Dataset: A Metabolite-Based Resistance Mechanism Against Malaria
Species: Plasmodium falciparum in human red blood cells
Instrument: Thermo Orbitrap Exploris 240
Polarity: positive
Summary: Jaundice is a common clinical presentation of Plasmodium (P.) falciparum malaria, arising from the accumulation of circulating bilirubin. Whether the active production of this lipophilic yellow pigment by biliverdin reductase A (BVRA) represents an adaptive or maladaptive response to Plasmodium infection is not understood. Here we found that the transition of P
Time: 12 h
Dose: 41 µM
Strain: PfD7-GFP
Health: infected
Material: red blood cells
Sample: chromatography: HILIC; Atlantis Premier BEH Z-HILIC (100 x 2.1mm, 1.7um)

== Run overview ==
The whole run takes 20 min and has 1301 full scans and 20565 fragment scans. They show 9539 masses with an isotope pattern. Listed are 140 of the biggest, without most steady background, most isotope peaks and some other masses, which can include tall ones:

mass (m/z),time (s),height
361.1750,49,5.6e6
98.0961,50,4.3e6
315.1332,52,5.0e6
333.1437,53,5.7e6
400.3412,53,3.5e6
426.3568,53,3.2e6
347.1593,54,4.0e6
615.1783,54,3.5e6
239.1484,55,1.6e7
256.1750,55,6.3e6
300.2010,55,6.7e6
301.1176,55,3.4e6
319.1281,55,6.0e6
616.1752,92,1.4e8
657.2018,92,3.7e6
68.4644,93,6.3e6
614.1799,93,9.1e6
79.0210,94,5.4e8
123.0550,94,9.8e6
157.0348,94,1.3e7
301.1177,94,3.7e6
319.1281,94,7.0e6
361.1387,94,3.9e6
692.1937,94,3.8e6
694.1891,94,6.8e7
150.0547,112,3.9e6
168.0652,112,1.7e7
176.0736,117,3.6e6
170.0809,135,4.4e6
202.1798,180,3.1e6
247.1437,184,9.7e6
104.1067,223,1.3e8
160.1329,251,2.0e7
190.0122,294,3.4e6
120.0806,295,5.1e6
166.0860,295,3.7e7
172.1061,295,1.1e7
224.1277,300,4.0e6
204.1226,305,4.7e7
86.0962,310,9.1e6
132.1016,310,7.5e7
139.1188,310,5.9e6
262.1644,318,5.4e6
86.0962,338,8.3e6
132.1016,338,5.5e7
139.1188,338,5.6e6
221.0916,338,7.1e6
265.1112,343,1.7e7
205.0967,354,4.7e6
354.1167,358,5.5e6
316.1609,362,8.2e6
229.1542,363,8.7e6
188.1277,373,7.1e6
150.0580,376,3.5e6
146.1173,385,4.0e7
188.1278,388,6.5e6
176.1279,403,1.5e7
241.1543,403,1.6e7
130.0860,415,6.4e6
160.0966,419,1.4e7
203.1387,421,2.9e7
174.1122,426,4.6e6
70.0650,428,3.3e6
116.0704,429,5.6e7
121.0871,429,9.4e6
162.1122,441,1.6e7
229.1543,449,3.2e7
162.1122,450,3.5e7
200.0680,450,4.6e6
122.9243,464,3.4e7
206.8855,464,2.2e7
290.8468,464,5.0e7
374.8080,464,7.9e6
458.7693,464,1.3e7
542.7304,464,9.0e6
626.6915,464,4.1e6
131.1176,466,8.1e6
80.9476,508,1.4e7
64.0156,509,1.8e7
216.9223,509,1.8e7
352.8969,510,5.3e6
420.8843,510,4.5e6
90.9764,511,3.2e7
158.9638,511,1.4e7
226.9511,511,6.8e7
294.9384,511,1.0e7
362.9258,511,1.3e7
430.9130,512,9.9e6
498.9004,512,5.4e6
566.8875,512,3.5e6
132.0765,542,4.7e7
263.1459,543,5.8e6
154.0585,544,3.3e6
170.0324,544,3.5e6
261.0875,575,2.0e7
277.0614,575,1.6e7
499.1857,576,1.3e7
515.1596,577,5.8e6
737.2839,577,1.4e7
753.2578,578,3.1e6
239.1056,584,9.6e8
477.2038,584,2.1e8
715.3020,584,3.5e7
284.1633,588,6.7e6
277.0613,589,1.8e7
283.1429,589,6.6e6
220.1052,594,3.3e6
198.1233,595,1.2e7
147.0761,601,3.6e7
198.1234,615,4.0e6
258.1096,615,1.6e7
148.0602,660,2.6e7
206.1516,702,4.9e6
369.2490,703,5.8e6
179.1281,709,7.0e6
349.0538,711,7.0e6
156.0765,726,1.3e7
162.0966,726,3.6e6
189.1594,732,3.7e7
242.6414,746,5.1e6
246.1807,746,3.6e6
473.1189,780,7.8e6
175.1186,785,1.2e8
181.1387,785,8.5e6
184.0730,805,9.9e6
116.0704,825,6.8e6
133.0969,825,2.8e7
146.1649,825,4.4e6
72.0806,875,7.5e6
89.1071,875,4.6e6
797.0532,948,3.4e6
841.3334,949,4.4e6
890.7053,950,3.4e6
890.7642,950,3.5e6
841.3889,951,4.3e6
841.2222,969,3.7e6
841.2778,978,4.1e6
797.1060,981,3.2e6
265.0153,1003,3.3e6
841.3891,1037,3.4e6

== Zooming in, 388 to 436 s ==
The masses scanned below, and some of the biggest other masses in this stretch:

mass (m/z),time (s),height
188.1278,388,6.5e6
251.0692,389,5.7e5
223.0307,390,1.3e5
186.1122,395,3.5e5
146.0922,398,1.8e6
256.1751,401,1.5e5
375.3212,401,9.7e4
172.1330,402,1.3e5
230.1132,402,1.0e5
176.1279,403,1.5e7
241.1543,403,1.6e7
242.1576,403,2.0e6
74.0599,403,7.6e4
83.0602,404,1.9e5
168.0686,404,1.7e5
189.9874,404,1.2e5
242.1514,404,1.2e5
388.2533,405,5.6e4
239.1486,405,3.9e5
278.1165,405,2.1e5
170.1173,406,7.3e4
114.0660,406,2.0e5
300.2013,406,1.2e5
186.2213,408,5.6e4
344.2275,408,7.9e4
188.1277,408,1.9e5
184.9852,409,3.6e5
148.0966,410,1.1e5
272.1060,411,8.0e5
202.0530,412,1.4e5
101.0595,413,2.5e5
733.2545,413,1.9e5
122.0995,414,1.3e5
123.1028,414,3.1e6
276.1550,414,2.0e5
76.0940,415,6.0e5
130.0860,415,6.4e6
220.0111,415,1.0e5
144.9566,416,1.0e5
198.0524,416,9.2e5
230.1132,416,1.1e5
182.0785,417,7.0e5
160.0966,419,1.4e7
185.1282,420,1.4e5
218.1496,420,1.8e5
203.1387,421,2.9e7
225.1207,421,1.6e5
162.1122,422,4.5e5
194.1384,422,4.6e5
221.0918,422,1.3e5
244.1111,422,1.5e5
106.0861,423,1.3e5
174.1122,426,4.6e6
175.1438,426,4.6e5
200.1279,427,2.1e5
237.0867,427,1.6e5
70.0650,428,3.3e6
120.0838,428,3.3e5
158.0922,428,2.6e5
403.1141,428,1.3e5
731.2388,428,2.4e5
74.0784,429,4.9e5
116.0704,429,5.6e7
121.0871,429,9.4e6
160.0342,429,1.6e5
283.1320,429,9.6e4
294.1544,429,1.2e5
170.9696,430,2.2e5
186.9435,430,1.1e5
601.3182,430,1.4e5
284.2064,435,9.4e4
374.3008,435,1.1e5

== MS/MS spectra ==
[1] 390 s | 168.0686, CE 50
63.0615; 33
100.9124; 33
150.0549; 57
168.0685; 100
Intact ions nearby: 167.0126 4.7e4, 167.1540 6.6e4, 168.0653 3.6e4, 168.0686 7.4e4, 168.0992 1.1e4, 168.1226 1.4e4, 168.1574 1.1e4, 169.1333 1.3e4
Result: Composition C5H14NO3S+; not identified further. A better scan would help confirm this. The spectrum may be mixed.

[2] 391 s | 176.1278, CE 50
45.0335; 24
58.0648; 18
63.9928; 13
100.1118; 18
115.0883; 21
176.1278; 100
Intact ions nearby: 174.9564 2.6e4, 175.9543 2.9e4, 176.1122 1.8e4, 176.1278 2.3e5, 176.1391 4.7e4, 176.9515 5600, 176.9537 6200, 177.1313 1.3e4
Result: Best ion formula, uncertain: C8H18NO3+.
Annotated peaks: 45.0335: C2H5O+; 58.0648: C3H8N+; 100.1118: C6H14N+ (C2H4O3 lost); 176.1278: precursor
Ranked candidates for C8H18NO3 [M]+: 3-methoxycarbonyloxypropyl(trimethyl)azanium, COC(=O)OCCC[N+](C)(C)C 0.13; something else 0.87

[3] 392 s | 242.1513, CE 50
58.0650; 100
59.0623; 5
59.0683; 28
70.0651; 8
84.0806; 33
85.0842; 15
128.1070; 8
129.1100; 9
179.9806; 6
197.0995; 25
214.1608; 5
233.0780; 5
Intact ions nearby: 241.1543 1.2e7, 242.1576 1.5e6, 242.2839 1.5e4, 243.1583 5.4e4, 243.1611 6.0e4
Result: Low-mass fragments fit 128.1070 C7H14NO+, 84.0806 C5H10N+, 70.0651 C4H8N+, 58.0650 C3H8N+. The spectrum may be mixed.

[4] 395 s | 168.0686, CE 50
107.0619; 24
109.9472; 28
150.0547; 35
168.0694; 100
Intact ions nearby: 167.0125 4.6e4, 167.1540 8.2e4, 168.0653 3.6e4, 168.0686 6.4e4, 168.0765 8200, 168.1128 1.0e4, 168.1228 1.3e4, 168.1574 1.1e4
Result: Composition C5H14NO3S+; not identified further. A better scan would help confirm this. The spectrum may be mixed.

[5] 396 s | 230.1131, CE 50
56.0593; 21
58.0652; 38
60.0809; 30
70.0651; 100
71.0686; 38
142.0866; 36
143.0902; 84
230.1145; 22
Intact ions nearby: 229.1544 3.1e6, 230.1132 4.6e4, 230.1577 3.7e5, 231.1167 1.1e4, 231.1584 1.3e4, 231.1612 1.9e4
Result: Low-mass fragments fit 70.0651 C4H8N+, 60.0809 C3H10N+, 58.0652 C3H8N+. The spectrum may be mixed.

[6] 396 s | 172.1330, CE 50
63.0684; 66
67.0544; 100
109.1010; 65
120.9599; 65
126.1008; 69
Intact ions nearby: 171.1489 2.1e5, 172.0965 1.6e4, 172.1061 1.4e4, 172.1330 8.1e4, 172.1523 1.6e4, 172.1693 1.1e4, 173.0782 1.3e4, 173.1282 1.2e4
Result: Composition C9H18NO2+; not identified further.

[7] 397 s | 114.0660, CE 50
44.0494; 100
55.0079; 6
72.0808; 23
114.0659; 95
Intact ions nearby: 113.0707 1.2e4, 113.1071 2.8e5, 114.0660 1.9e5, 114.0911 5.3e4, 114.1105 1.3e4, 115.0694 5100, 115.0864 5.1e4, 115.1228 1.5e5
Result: Ion C4H8N3O+, likely [M+H]+ of C4H7N3O; structure open.
Annotated peaks: 44.0494: C2H6N+ (C2H2N2O lost); 114.0659: precursor
Ranked candidates for C4H7N3O [M+H]+: Creatinine, CN1CC(=O)NC1=N 0.34; something else 0.66

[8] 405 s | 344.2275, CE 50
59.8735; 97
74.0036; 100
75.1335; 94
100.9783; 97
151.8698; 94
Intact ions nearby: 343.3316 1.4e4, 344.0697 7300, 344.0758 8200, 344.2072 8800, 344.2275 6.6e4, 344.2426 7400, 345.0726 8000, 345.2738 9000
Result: Best ion formula, uncertain: C14H34NO8+. A better scan would help confirm this. Much of the strong signal is not assigned to this ion.

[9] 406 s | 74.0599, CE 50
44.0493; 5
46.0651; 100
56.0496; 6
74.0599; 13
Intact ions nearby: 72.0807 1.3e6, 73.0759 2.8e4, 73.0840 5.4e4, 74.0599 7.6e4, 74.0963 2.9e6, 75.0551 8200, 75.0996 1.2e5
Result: Ion C3H8NO+, likely [M+H]+ of C3H7NO; structure open. Class: Carboxylic acids and derivatives. The spectrum may be mixed.
Annotated peaks: 44.0493: C2H6N+ (CH2O lost); 46.0651: C2H8N+ (CO lost); 56.0496: C3H6N+ (H2O lost); 74.0599: precursor
Ranked candidates for C3H7NO [M+H]+: Dimethylformamide, CN(C)C=O 0.49; N-Methylacetamide, CNC(C)=O 0.03; something else 0.48

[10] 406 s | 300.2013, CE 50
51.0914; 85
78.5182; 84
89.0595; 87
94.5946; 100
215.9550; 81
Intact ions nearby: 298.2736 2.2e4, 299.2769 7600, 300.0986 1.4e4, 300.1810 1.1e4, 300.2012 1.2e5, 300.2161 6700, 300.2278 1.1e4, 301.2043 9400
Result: Best ion formula, uncertain: C12H30NO7+. This ion alone may not settle the call. Much of the strong signal is not assigned to this ion.

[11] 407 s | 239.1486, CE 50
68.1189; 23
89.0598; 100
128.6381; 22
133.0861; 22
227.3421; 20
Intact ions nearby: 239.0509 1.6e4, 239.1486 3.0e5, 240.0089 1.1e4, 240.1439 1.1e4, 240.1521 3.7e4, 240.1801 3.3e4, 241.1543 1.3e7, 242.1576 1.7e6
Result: Tentatively pentaethylene glycol, OCCOCCOCCOCCOCCO (C10H22O6, [M+H]+). A better scan would help confirm this.
Annotated peaks: 89.0598: C4H9O2+; 133.0861: C6H13O3+
Ranked candidates for C10H22O6 [M+H]+: pentaethylene glycol, OCCOCCOCCOCCOCCO 0.55; something else 0.45

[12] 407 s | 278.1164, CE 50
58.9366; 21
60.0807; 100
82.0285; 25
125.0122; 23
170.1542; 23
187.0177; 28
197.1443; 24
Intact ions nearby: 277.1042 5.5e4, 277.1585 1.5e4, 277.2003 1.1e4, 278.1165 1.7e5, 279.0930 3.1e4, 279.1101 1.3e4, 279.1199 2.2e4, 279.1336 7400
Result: Best ion formula, uncertain: C10H20N3O4S+. A better scan would help confirm this.
Annotated peaks: 60.0807: C3H10N+; 82.0285: C4H4NO+

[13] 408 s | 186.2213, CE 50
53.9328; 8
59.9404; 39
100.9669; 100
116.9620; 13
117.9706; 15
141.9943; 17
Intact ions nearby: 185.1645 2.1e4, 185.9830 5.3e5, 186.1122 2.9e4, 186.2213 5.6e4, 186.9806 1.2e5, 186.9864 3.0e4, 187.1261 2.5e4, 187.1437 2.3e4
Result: Best ion formula, uncertain: C12H28N+. A better scan would help confirm this. Much of the strong signal is not assigned to this ion. The spectrum may be mixed.

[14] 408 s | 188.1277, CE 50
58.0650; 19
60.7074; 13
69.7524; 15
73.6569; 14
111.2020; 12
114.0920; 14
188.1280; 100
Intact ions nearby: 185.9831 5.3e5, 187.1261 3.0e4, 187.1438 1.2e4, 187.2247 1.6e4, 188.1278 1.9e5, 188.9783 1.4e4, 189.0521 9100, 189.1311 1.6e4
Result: Composition C9H18NO3+; not identified further.

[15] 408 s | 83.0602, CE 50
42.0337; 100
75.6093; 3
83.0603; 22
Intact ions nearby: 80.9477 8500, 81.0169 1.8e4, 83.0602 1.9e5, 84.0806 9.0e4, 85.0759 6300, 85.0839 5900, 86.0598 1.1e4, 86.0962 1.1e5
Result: Composition C4H7N2+; not identified further. A better scan would help confirm this.
Annotated peaks: 42.0337: C2H4N+ (C2H3N lost); 83.0603: precursor

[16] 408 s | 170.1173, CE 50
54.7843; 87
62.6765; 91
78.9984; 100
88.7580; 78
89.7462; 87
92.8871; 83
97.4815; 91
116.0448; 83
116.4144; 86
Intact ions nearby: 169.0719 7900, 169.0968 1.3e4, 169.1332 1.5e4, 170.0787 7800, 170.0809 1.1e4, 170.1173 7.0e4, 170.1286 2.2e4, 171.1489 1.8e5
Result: Composition C9H16NO2+; not identified further. Much of the strong signal is not assigned to this ion.

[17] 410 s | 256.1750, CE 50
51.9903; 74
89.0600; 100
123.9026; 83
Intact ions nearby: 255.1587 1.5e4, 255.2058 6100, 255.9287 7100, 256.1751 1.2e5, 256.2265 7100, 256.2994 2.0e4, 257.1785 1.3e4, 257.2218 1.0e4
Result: Composition C10H26NO6+; not identified further. This ion alone may not settle the call.

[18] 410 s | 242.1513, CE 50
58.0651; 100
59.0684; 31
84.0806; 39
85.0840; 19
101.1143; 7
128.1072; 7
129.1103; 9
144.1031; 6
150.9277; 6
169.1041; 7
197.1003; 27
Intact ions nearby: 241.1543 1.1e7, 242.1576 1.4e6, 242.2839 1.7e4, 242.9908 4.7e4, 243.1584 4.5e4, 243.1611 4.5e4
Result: Low-mass fragments fit 128.1072 C7H14NO+, 84.0806 C5H10N+, 58.0651 C3H8N+. The spectrum may be mixed.

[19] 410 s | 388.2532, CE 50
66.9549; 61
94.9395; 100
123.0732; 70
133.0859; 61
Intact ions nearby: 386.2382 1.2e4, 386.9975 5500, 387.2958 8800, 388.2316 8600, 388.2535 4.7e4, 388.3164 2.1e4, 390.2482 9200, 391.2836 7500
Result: Best ion formula, uncertain: C16H38NO9+. Much of the strong signal is not assigned to this ion.

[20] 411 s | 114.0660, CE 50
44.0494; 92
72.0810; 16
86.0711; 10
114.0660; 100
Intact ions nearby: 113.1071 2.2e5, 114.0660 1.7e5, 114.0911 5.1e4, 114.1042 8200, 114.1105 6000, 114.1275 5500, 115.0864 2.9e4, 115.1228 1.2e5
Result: Likely Creatinine, CN1CC(=O)NC1=N (C4H7N3O, [M+H]+). Class: Carboxylic acids and derivatives.
Annotated peaks: 44.0494: C2H6N+ (C2H2N2O lost); 86.0711: C3H8N3+ (CO lost); 114.0660: precursor
Ranked candidates for C4H7N3O [M+H]+: Creatinine, CN1CC(=O)NC1=N 0.87; something else 0.13

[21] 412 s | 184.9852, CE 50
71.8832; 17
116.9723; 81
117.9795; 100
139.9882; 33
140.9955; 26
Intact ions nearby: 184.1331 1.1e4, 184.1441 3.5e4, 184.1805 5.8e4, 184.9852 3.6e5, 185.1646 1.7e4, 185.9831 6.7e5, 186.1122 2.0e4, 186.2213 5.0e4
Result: Reads as inorganic or metal-containing ion.

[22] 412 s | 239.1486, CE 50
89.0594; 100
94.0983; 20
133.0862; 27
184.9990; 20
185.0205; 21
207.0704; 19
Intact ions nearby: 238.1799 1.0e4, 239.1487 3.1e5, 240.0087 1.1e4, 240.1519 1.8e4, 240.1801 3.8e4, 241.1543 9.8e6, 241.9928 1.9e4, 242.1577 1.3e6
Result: Tentatively pentaethylene glycol, OCCOCCOCCOCCOCCO (C10H22O6, [M+H]+). Class: Organooxygen compounds.
Annotated peaks: 89.0594: C4H9O2+; 133.0862: C6H13O3+
Ranked candidates for C10H22O6 [M+H]+: pentaethylene glycol, OCCOCCOCCOCCOCCO 0.57; something else 0.43

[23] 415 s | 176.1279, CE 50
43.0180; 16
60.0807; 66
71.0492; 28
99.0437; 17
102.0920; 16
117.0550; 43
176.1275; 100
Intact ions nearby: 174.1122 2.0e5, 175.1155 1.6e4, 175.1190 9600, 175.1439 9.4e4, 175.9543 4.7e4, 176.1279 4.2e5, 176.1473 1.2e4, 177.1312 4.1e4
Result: Composition C8H18NO3+; not identified further.
Annotated peaks: 43.0180: C2H3O+; 60.0807: C3H10N+; 71.0492: C4H7O+; 99.0437: C5H7O2+; 102.0920: C5H12NO+ (C3H6O2 lost); 117.0550: C5H9O3+ (C3H9N lost); 176.1275: precursor

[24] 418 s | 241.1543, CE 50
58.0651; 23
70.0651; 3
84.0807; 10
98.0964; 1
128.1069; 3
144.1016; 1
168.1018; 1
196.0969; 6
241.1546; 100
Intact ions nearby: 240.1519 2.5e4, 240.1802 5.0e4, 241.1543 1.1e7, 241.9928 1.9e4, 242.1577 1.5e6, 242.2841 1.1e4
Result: Composition C12H21N2O3+; not identified further. Class: Carboxylic acids and derivatives.
Annotated peaks: 58.0651: C3H8N+; 70.0651: C4H8N+; 84.0807: C5H10N+; 98.0964: C6H12N+; 128.1069: C7H14NO+; 144.1016: C7H14NO2+ (C5H7NO lost); 168.1018: C9H14NO2+ (C3H7NO lost); 196.0969: C10H14NO3+ (C2H7N lost); 241.1546: precursor

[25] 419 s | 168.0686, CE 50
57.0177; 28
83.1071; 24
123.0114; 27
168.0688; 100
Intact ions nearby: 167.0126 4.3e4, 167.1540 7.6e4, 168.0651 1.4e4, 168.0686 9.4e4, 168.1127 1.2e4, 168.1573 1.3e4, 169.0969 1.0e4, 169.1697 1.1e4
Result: Composition C5H14NO3S+; not identified further. A better scan would help confirm this.

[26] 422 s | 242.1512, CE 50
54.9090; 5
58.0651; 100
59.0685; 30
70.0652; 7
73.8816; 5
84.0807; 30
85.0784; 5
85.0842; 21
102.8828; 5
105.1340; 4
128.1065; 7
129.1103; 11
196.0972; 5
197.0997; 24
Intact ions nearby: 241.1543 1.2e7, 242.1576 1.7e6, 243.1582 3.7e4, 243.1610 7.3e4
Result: Low-mass fragments fit 128.1065 C7H14NO+, 84.0807 C5H10N+, 70.0652 C4H8N+, 58.0651 C3H8N+. The spectrum may be mixed.

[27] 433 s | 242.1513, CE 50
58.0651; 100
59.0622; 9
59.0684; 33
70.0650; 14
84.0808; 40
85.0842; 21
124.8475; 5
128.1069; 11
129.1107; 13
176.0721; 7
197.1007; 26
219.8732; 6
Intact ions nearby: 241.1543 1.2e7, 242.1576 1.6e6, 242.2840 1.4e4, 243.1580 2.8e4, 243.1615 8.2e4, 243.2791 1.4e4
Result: Low-mass fragments fit 128.1069 C7H14NO+, 84.0808 C5H10N+, 70.0650 C4H8N+, 58.0651 C3H8N+. The spectrum may be mixed.

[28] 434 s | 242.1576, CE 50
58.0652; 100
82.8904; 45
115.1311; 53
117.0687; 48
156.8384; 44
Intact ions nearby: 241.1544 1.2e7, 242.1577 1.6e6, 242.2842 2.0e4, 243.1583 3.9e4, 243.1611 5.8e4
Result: Composition C12H21N2O3+; not identified further. The selected precursor is its M+1 isotope peak.

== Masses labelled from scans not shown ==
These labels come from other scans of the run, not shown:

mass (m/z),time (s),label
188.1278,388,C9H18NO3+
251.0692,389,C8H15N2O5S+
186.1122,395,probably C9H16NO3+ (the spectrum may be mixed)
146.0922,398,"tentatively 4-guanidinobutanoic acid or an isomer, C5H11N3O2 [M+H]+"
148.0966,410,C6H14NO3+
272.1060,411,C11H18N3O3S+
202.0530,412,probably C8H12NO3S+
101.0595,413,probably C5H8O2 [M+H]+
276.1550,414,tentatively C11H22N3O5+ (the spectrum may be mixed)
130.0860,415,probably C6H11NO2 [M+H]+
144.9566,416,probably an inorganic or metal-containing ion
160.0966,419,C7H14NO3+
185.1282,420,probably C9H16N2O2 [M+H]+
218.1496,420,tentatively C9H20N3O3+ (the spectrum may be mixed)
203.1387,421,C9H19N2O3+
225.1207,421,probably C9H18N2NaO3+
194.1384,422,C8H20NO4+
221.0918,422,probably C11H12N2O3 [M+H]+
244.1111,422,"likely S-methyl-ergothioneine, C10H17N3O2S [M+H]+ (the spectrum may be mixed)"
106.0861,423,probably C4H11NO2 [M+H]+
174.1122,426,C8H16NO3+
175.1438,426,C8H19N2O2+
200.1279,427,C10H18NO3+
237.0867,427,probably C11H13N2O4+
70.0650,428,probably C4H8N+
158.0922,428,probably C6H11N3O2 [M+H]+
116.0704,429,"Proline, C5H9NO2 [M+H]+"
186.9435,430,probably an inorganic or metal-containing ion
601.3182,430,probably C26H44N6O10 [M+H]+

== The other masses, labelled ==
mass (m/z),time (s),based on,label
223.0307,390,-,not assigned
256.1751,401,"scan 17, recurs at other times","probably C10H26NO6+ (perhaps background, or a peak's tail)"
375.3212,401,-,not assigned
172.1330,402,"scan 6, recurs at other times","probably C9H18NO2+ (perhaps background, or a peak's tail)"
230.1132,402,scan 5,not assigned
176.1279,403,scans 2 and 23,tentatively C8H18NO3+
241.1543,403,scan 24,C12H21N2O3+
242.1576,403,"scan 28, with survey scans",probably an isotope peak of 241.1543
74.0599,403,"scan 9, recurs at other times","probably C3H7NO [M+H]+ (the spectrum may be mixed) (perhaps background, or a peak's tail)"
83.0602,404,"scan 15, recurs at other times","probably C4H7N2+ (perhaps background, or a peak's tail)"
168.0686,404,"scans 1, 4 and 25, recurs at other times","probably C5H14NO3S+ (the spectrum may be mixed) (perhaps background, or a peak's tail)"
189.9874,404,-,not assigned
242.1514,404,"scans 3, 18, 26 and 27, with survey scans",probably an isotope peak of 241.1543
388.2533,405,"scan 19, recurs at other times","tentatively C16H38NO9+ (the spectrum may be mixed) (perhaps background, or a peak's tail)"
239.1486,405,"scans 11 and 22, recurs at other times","tentatively pentaethylene glycol, C10H22O6 [M+H]+, usually a lab contaminant (perhaps background, or a peak's tail)"
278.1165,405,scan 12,tentatively C10H20N3O4S+
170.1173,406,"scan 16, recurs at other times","probably C9H16NO2+ (the spectrum may be mixed) (perhaps background, or a peak's tail)"
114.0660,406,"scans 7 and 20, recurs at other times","likely Creatinine, C4H7N3O [M+H]+ (perhaps background, or a peak's tail)"
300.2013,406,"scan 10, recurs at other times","tentatively C12H30NO7+ (the spectrum may be mixed) (perhaps background, or a peak's tail)"
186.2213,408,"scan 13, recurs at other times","tentatively C12H28N+ (the spectrum may be mixed) (perhaps background, or a peak's tail)"
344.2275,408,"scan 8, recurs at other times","tentatively C14H34NO8+ (the spectrum may be mixed) (perhaps background, or a peak's tail)"
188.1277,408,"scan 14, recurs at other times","probably C9H18NO3+ (perhaps background, or a peak's tail)"
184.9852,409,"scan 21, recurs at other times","probably an inorganic or metal-containing ion (perhaps background, or a peak's tail)"
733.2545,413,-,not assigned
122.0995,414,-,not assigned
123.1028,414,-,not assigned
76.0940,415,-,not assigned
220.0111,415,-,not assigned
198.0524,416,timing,probably [M+K]+ of the molecule that gives 160.0966 (C7H13NO3)
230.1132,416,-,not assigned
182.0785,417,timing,probably [M+Na]+ of the molecule that gives 160.0966 (C7H13NO3)
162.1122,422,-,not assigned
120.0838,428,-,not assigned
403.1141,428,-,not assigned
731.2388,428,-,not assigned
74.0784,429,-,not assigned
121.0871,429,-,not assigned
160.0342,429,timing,probably [M+2Na-H]+ of the molecule that gives 116.0704 (Proline)
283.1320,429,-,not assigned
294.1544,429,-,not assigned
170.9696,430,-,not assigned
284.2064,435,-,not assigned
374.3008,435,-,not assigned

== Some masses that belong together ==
- At 419 s, 3 masses probably come from one molecule, C7H13NO3: 160.0966 [M+H]+, 182.0785 [M+Na]+ and 198.0524 [M+K]+.
- At 429 s, 2 masses probably come from one molecule, Proline (C5H9NO2): 116.0704 [M+H]+ and 160.0342 [M+2Na-H]+.